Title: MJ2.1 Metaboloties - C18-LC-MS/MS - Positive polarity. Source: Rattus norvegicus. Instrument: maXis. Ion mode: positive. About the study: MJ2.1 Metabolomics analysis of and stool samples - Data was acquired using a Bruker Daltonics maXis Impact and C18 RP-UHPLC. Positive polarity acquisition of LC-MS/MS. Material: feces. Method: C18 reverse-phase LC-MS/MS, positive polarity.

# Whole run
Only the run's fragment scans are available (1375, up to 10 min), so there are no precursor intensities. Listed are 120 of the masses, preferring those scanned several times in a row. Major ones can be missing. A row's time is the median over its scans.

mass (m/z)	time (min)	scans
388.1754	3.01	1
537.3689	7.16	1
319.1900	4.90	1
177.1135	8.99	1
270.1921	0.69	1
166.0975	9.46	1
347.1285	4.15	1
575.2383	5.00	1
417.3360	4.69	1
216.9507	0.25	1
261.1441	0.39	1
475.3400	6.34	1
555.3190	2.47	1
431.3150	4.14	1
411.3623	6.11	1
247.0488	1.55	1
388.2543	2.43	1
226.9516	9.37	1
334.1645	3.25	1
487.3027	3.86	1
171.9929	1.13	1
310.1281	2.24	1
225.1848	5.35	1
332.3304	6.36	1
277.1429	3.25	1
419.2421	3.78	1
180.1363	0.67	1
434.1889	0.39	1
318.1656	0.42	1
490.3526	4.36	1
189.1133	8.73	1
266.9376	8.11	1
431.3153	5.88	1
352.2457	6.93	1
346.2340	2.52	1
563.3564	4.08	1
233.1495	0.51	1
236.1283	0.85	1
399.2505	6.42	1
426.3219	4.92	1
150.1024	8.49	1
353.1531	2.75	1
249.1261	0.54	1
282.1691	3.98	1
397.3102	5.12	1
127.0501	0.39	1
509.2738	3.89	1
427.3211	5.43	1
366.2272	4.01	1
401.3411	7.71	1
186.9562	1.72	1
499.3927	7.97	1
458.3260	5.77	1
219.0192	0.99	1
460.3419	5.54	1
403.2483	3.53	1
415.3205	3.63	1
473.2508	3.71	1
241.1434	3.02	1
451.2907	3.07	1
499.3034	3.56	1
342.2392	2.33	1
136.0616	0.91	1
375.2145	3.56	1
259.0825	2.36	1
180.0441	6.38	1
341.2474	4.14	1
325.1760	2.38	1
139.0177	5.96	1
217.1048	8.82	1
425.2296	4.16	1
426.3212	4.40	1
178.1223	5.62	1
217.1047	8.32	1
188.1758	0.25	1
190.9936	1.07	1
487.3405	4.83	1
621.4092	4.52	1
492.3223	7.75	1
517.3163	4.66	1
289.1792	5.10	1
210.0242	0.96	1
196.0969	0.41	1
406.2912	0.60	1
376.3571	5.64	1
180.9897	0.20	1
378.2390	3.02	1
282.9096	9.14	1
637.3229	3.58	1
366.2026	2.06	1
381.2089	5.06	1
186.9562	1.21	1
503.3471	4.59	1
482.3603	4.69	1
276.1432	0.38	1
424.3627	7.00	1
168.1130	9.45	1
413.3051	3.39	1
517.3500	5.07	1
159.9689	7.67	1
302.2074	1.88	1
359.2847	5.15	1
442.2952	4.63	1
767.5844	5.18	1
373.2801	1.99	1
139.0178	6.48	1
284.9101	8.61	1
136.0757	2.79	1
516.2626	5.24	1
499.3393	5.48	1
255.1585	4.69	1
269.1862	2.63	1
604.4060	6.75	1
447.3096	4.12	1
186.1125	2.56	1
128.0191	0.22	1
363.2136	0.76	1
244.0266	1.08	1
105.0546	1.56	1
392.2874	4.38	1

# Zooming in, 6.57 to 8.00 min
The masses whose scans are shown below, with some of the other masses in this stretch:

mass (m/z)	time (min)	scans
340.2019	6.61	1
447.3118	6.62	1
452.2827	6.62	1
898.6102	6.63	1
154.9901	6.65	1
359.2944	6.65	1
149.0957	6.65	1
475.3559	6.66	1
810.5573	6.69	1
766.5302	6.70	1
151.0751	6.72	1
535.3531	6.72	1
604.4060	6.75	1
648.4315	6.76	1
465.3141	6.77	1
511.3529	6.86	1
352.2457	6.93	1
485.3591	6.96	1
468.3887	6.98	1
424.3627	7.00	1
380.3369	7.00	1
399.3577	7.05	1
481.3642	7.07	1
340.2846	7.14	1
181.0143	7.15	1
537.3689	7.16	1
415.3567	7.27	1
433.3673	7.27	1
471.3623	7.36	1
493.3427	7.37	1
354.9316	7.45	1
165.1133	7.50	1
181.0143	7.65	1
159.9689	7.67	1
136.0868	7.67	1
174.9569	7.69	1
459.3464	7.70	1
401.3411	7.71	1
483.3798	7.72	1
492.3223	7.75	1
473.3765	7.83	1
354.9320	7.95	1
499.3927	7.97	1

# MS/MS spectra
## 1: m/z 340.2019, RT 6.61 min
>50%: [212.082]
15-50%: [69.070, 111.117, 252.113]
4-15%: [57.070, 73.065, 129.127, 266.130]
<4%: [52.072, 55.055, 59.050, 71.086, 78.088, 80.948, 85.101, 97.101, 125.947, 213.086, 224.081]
C20H26N3O2+; most likely C20H25N3O2 as [M+H]+. No structure assigned. Confidence 0.81.
Peak formulas, by exact mass: 57.070 C4H9+ | 69.070 C5H9+ | 73.065 C4H9O+ | 111.117 C8H15+ | 129.127 C8H17O+ | 212.082 C12H10N3O+ | 252.113 C15H14N3O+ loss of C5H12O | 266.130 C16H16N3O+ loss of C4H10O

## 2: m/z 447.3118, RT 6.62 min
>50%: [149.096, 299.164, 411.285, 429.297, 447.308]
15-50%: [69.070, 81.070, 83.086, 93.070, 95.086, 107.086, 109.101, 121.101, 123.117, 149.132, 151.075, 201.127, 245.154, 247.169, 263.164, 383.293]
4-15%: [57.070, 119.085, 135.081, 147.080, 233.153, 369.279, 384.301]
Ion formula probably C27H43O5+. Confidence 0.74.
Peak formulas, by exact mass: 57.070 C4H9+ | 69.070 C5H9+ | 81.070 C6H9+ | 83.086 C6H11+ | 93.070 C7H9+ | 95.086 C7H11+ | 107.086 C8H11+ | 109.101 C8H13+ | 119.085 C9H11+ | 121.101 C9H13+ | 123.117 C9H15+ | 135.081 C9H11O+ | 147.080 C10H11O+ | 149.096 C10H13O+ | 149.132 C11H17+ | 151.075 C9H11O2+ | 201.127 C14H17O+ | 233.153 C15H21O2+ | 245.154 C16H21O2+ | 247.169 C16H23O2+ | 263.164 C16H23O3+ | 369.279 C25H37O2+ loss of C2H6O3 | 447.308 C27H43O5+ precursor

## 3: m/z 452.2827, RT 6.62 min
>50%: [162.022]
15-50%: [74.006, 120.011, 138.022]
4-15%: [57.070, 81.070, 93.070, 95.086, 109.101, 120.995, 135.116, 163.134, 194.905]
Tentatively CC(=O)NC(CS(=O)CC=C(C)CCC=C(C)CCC=C(C)CCC=C(C)C)C(=O)O (C25H41NO4S, [M+H]+). Confidence 0.50.
Peak formulas, by exact mass: 57.070 C4H9+ | 74.006 C2H4NS+ | 81.070 C6H9+ | 93.070 C7H9+ | 95.086 C7H11+ | 109.101 C8H13+ | 120.011 C3H6NO2S+ | 120.995 C3H5O3S+ | 138.022 C3H8NO3S+ | 162.022 C5H8NO3S+ | 163.134 C8H19O3+
Chance of each structure for C25H41NO4S [M+H]+: CC(=O)NC(CS(=O)CC=C(C)CCC=C(C)CCC=C(C)CCC=C(C)C)C(=O)O: 0.50 | other: 0.50

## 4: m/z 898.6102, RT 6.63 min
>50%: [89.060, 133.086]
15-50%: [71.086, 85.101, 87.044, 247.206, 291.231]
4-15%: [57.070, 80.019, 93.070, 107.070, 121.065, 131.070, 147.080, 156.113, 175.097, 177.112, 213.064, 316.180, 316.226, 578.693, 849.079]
[M+NH4]+ of C45H84O16; a weak lead is CCCCCCCCCc1ccc(OCCOCCOCCOCCOCCOCCOCCOCCOCCOCCOCCOCCOCCOCCOCCO)cc1 or something close to it. Confidence 0.52. Class: Phenol ethers.
Peak formulas, by exact mass: 57.070 C4H9+ | 71.086 C5H11+ | 85.101 C6H13+ | 87.044 C4H7O2+ | 89.060 C4H9O2+ | 93.070 C7H9+ | 107.070 C4H11O3+ | 121.065 C8H9O+ | 131.070 C6H11O3+ | 133.086 C6H13O3+ | 147.080 C10H11O+ | 175.097 C8H15O4+ | 177.112 C8H17O4+ | 247.206 C17H27O+ | 291.231 C19H31O2+ | 316.226 C20H30NO2+
Chance of each structure for C45H84O16 [M+NH4]+: CCCCCCCCCc1ccc(OCCOCCOCCOCCOCCOCCOCCOCCOCCOCCOCCOCCOCCOCCOCCO)cc1: 0.38 | CCCCCCCCCc1ccccc1OCCOCCOCCOCCOCCOCCOCCOCCOCCOCCOCCOCCOCCOCCOCCO: 0.06 | CCC(C)CCC(CC)c1ccc(OCCOCCOCCOCCOCCOCCOCCOCCOCCOCCOCCOCCOCCOCCOCCO)cc1: 0.04 | CCCCCCC(C)(C)c1ccc(OCCOCCOCCOCCOCCOCCOCCOCCOCCOCCOCCOCCOCCOCCOCCO)cc1: 0.04 | CCCCCC(C)(CC)c1ccc(OCCOCCOCCOCCOCCOCCOCCOCCOCCOCCOCCOCCOCCOCCOCCO)cc1: 0.03 | other: 0.45

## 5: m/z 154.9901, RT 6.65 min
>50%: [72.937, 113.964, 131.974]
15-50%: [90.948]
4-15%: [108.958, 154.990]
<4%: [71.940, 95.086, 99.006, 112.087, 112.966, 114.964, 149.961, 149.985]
Reads as inorganic or metal-containing ion. Confidence 0.80.

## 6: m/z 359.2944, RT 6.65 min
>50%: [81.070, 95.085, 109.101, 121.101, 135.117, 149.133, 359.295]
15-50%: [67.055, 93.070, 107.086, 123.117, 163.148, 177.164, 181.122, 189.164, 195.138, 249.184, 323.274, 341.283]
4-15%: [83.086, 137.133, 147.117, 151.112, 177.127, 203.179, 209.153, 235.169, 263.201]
The ion is C24H39O2+. Confidence 1.00.
Peak formulas, by exact mass: 67.055 C5H7+ | 81.070 C6H9+ | 83.086 C6H11+ | 93.070 C7H9+ | 95.085 C7H11+ | 107.086 C8H11+ | 109.101 C8H13+ | 121.101 C9H13+ | 123.117 C9H15+ | 135.117 C10H15+ | 137.133 C10H17+ | 147.117 C11H15+ | 149.133 C11H17+ | 151.112 C10H15O+ | 163.148 C12H19+ | 177.127 C12H17O+ | 177.164 C13H21+ | 181.122 C11H17O2+ | 189.164 C14H21+ | 195.138 C12H19O2+ | 203.179 C15H23+ | 209.153 C13H21O2+ | 235.169 C15H23O2+ | 249.184 C16H25O2+ | 263.201 C17H27O2+ loss of C7H12 | 323.274 C24H35+ loss of 2 H2O | 341.283 C24H37O+ loss of H2O | 359.295 C24H39O2+ precursor

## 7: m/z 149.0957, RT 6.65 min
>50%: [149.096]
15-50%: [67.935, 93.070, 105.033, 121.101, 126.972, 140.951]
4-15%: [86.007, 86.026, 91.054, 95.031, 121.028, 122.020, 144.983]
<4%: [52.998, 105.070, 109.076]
The ion is C10H13O+. A better scan would help confirm this.

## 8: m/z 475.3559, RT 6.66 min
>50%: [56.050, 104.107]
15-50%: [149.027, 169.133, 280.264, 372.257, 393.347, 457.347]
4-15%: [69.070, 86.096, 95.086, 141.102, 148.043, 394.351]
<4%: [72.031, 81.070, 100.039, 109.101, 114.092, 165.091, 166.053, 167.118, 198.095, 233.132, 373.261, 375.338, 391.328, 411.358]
Ion formula probably C25H51N2O4S+. Confidence 0.55.
Peak formulas, by exact mass: 56.050 C3H6N+ | 69.070 C5H9+ | 86.096 C5H12N+ | 95.086 C7H11+ | 104.107 C5H14NO+ | 141.102 C7H13N2O+ | 148.043 C5H10NO2S+ | 149.027 C5H9O3S+ | 169.133 C9H17N2O+ | 280.264 C18H34NO+ | 372.257 C20H38NO3S+ | 393.347 C24H45N2O2+ | 457.347 C25H49N2O3S+ loss of H2O

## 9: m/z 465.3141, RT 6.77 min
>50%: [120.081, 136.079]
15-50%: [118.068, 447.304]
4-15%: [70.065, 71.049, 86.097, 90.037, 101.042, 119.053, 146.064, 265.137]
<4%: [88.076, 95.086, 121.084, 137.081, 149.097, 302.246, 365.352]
C26H45N2O3S+; most likely C26H44N2O3S as [M+H]+. No structure assigned. Confidence 0.81.
Peak formulas, by exact mass: 70.065 C4H8N+ | 71.049 C4H7O+ | 86.097 C5H12N+ | 90.037 C3H8NS+ | 101.042 C5H9S+ | 118.068 C5H12NS+ | 119.053 C5H11OS+ | 120.081 C8H10N+ | 136.079 C5H14NOS+ | 146.064 C6H12NOS+ | 265.137 C14H21N2OS+ | 447.304 C26H43N2O2S+ loss of H2O
Chance of each structure for C26H44N2O3S [M+H]+: CCCCCCCCCCCC(=O)NC(Cc1ccccc1)C(=O)NC(CO)CCSC (in silico): 0.17 | other: 0.83

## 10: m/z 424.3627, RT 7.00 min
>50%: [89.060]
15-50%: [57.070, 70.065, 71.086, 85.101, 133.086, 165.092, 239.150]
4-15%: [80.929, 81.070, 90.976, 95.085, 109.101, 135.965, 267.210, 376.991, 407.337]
The ion is C22H50NO6+. Confidence 0.99.
Peak formulas, by exact mass: 57.070 C4H9+ | 71.086 C5H11+ | 81.070 C6H9+ | 85.101 C6H13+ | 95.085 C7H11+ | 109.101 C8H13+ | 165.092 C10H13O2+ | 407.337 C22H47O6+ loss of NH3

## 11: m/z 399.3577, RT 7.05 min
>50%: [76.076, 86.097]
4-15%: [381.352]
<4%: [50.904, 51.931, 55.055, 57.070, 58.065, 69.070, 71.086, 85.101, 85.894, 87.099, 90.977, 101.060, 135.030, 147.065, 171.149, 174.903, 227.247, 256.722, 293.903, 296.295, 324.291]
C23H47N2O3+; most likely C23H46N2O3 as [M+H]+. No structure assigned. Confidence 0.93.
Peak formulas, by exact mass: 76.076 C3H10NO+ | 86.097 C5H12N+

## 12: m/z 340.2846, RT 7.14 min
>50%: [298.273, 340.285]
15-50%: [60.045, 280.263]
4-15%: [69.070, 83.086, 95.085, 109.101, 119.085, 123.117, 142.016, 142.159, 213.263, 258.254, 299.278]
The ion is C20H38NO3+. Confidence 1.00.
Peak formulas, by exact mass: 60.045 C2H6NO+ | 69.070 C5H9+ | 83.086 C6H11+ | 95.085 C7H11+ | 109.101 C8H13+ | 119.085 C9H11+ | 123.117 C9H15+ | 142.159 C9H20N+ | 280.263 C18H34NO+ loss of C2H4O2 | 298.273 C18H36NO2+ loss of C2H2O | 340.285 C20H38NO3+ precursor

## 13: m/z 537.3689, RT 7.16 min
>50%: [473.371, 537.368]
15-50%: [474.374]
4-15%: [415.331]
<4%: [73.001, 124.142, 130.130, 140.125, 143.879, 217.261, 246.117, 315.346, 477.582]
Ion formula probably C28H54N2NaO4S+. This ion alone may not settle the call. Confidence 0.73.
Peak formulas, by exact mass: 473.371 C27H50N2NaO3+ loss of CH4OS | 537.368 C28H54N2NaO4S+ precursor

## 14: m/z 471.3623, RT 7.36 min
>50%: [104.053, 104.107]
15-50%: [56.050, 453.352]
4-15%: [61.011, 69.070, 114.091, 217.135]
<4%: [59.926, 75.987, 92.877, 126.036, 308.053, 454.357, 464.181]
Neutral losses: H2O to 453.352. By mass alone: 104.107 C5H14NO+, 56.050 C3H6N+. Often a marker: 104.107 (choline); isomers are possible. Ranked ion formulas (unconfirmed): C26H51N2O3S+ 0.25.

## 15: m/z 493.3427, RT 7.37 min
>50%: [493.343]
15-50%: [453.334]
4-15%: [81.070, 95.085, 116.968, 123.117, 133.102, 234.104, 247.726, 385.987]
By mass alone: 133.102 C10H13+, 123.117 C9H15+, 95.085 C7H11+, 81.070 C6H9+. Ranked ion formulas (unconfirmed): C31H45N2O3+ 0.50.

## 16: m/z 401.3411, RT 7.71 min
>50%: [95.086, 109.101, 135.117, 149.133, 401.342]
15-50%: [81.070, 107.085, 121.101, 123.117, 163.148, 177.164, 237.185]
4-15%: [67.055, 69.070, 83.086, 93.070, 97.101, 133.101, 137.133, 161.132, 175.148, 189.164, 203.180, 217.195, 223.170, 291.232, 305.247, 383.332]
Level 3: related to the [M+H-H2O]+ ion of Lithocholic acid, CC(CCC(=O)O)C1CCC2C3CCC4CC(O)CCC4(C)C3CCC12C, with +C3H6 (+42.0470 Da). (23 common, 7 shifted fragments) That gives C27H45O2+. The formula is firmer than the structure.
Peak formulas, by exact mass: 67.055 C5H7+ | 69.070 C5H9+ | 81.070 C6H9+ | 83.086 C6H11+ | 93.070 C7H9+ | 95.086 C7H11+ | 97.101 C7H13+ | 107.085 C8H11+ | 109.101 C8H13+ | 121.101 C9H13+ | 123.117 C9H15+ | 133.101 C10H13+ | 135.117 C10H15+ | 137.133 C10H17+ | 149.133 C11H17+ | 161.132 C12H17+ | 163.148 C12H19+ | 175.148 C13H19+ | 177.164 C13H21+ | 189.164 C14H21+ | 203.180 C15H23+ | 217.195 C16H25+ | 223.170 C14H23O2+ | 237.185 C15H25O2+ | 291.232 C19H31O2+ | 305.247 C20H33O2+ loss of C7H12 | 383.332 C27H43O+ loss of H2O | 401.342 C27H45O2+ precursor

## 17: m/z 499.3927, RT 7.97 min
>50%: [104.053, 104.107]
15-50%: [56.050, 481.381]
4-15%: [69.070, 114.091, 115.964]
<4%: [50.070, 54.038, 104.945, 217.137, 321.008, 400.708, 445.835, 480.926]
Neutral losses: H2O to 481.381. Ranked ion formulas (unconfirmed): C28H55N2O3S+ 0.90. If right, neutral C28H54N2O3S, [M+H]+. Under C28H55N2O3S+: peaks explained: 481.381 C28H53N2O2S+, 114.091 C6H12NO+, 104.107 C5H14NO+, 104.053 C4H10NS+, 69.070 C5H9+, 56.050 C3H6N+.

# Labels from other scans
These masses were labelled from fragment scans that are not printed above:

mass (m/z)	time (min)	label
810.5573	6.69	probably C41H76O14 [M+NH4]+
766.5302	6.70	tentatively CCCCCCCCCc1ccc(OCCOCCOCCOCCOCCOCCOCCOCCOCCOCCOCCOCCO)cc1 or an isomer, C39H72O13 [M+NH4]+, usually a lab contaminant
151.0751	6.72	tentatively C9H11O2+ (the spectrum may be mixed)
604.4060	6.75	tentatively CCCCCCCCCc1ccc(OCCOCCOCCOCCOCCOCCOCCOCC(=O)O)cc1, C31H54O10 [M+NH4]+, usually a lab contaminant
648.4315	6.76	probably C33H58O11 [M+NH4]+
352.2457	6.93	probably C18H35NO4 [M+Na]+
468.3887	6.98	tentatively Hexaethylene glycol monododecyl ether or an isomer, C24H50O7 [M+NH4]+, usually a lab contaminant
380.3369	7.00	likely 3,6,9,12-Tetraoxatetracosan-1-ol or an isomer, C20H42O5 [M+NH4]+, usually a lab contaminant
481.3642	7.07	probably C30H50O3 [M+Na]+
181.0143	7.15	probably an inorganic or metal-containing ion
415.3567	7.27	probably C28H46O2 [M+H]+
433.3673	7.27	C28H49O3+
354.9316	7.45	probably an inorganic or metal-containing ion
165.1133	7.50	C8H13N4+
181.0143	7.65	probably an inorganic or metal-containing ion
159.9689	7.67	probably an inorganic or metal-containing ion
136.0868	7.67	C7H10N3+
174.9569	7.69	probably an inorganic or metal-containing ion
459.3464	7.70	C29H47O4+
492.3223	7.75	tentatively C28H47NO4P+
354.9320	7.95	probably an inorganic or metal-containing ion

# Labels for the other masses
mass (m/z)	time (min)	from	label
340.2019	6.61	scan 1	probably C20H25N3O2 [M+H]+
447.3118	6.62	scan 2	tentatively C27H43O5+
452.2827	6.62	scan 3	tentatively CC(=O)NC(CS(=O)CC=C(C)CCC=C(C)CCC=C(C)CCC=C(C)C)C(=O)O, C25H41NO4S [M+H]+
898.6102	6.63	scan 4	tentatively CCCCCCCCCc1ccc(OCCOCCOCCOCCOCCOCCOCCOCCOCCOCCOCCOCCOCCOCCOCCO)cc1 or an isomer, C45H84O16 [M+NH4]+, usually a lab contaminant
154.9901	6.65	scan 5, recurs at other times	probably an inorganic or metal-containing ion (perhaps background, or a peak's tail)
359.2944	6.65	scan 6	C24H39O2+
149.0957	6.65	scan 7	probably C10H13O+
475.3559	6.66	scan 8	tentatively C25H51N2O4S+
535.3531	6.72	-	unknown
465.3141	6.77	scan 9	probably C26H44N2O3S [M+H]+
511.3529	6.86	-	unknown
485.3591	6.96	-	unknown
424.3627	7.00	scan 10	C22H50NO6+, in a PEG-type series, so probably a contaminant
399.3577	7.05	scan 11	probably C23H46N2O3 [M+H]+
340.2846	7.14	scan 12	C20H38NO3+
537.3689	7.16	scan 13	tentatively C28H54N2NaO4S+
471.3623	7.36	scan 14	unknown
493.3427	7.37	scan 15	unknown
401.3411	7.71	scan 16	C27H45O2+
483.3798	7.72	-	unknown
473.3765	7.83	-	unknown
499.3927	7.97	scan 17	unknown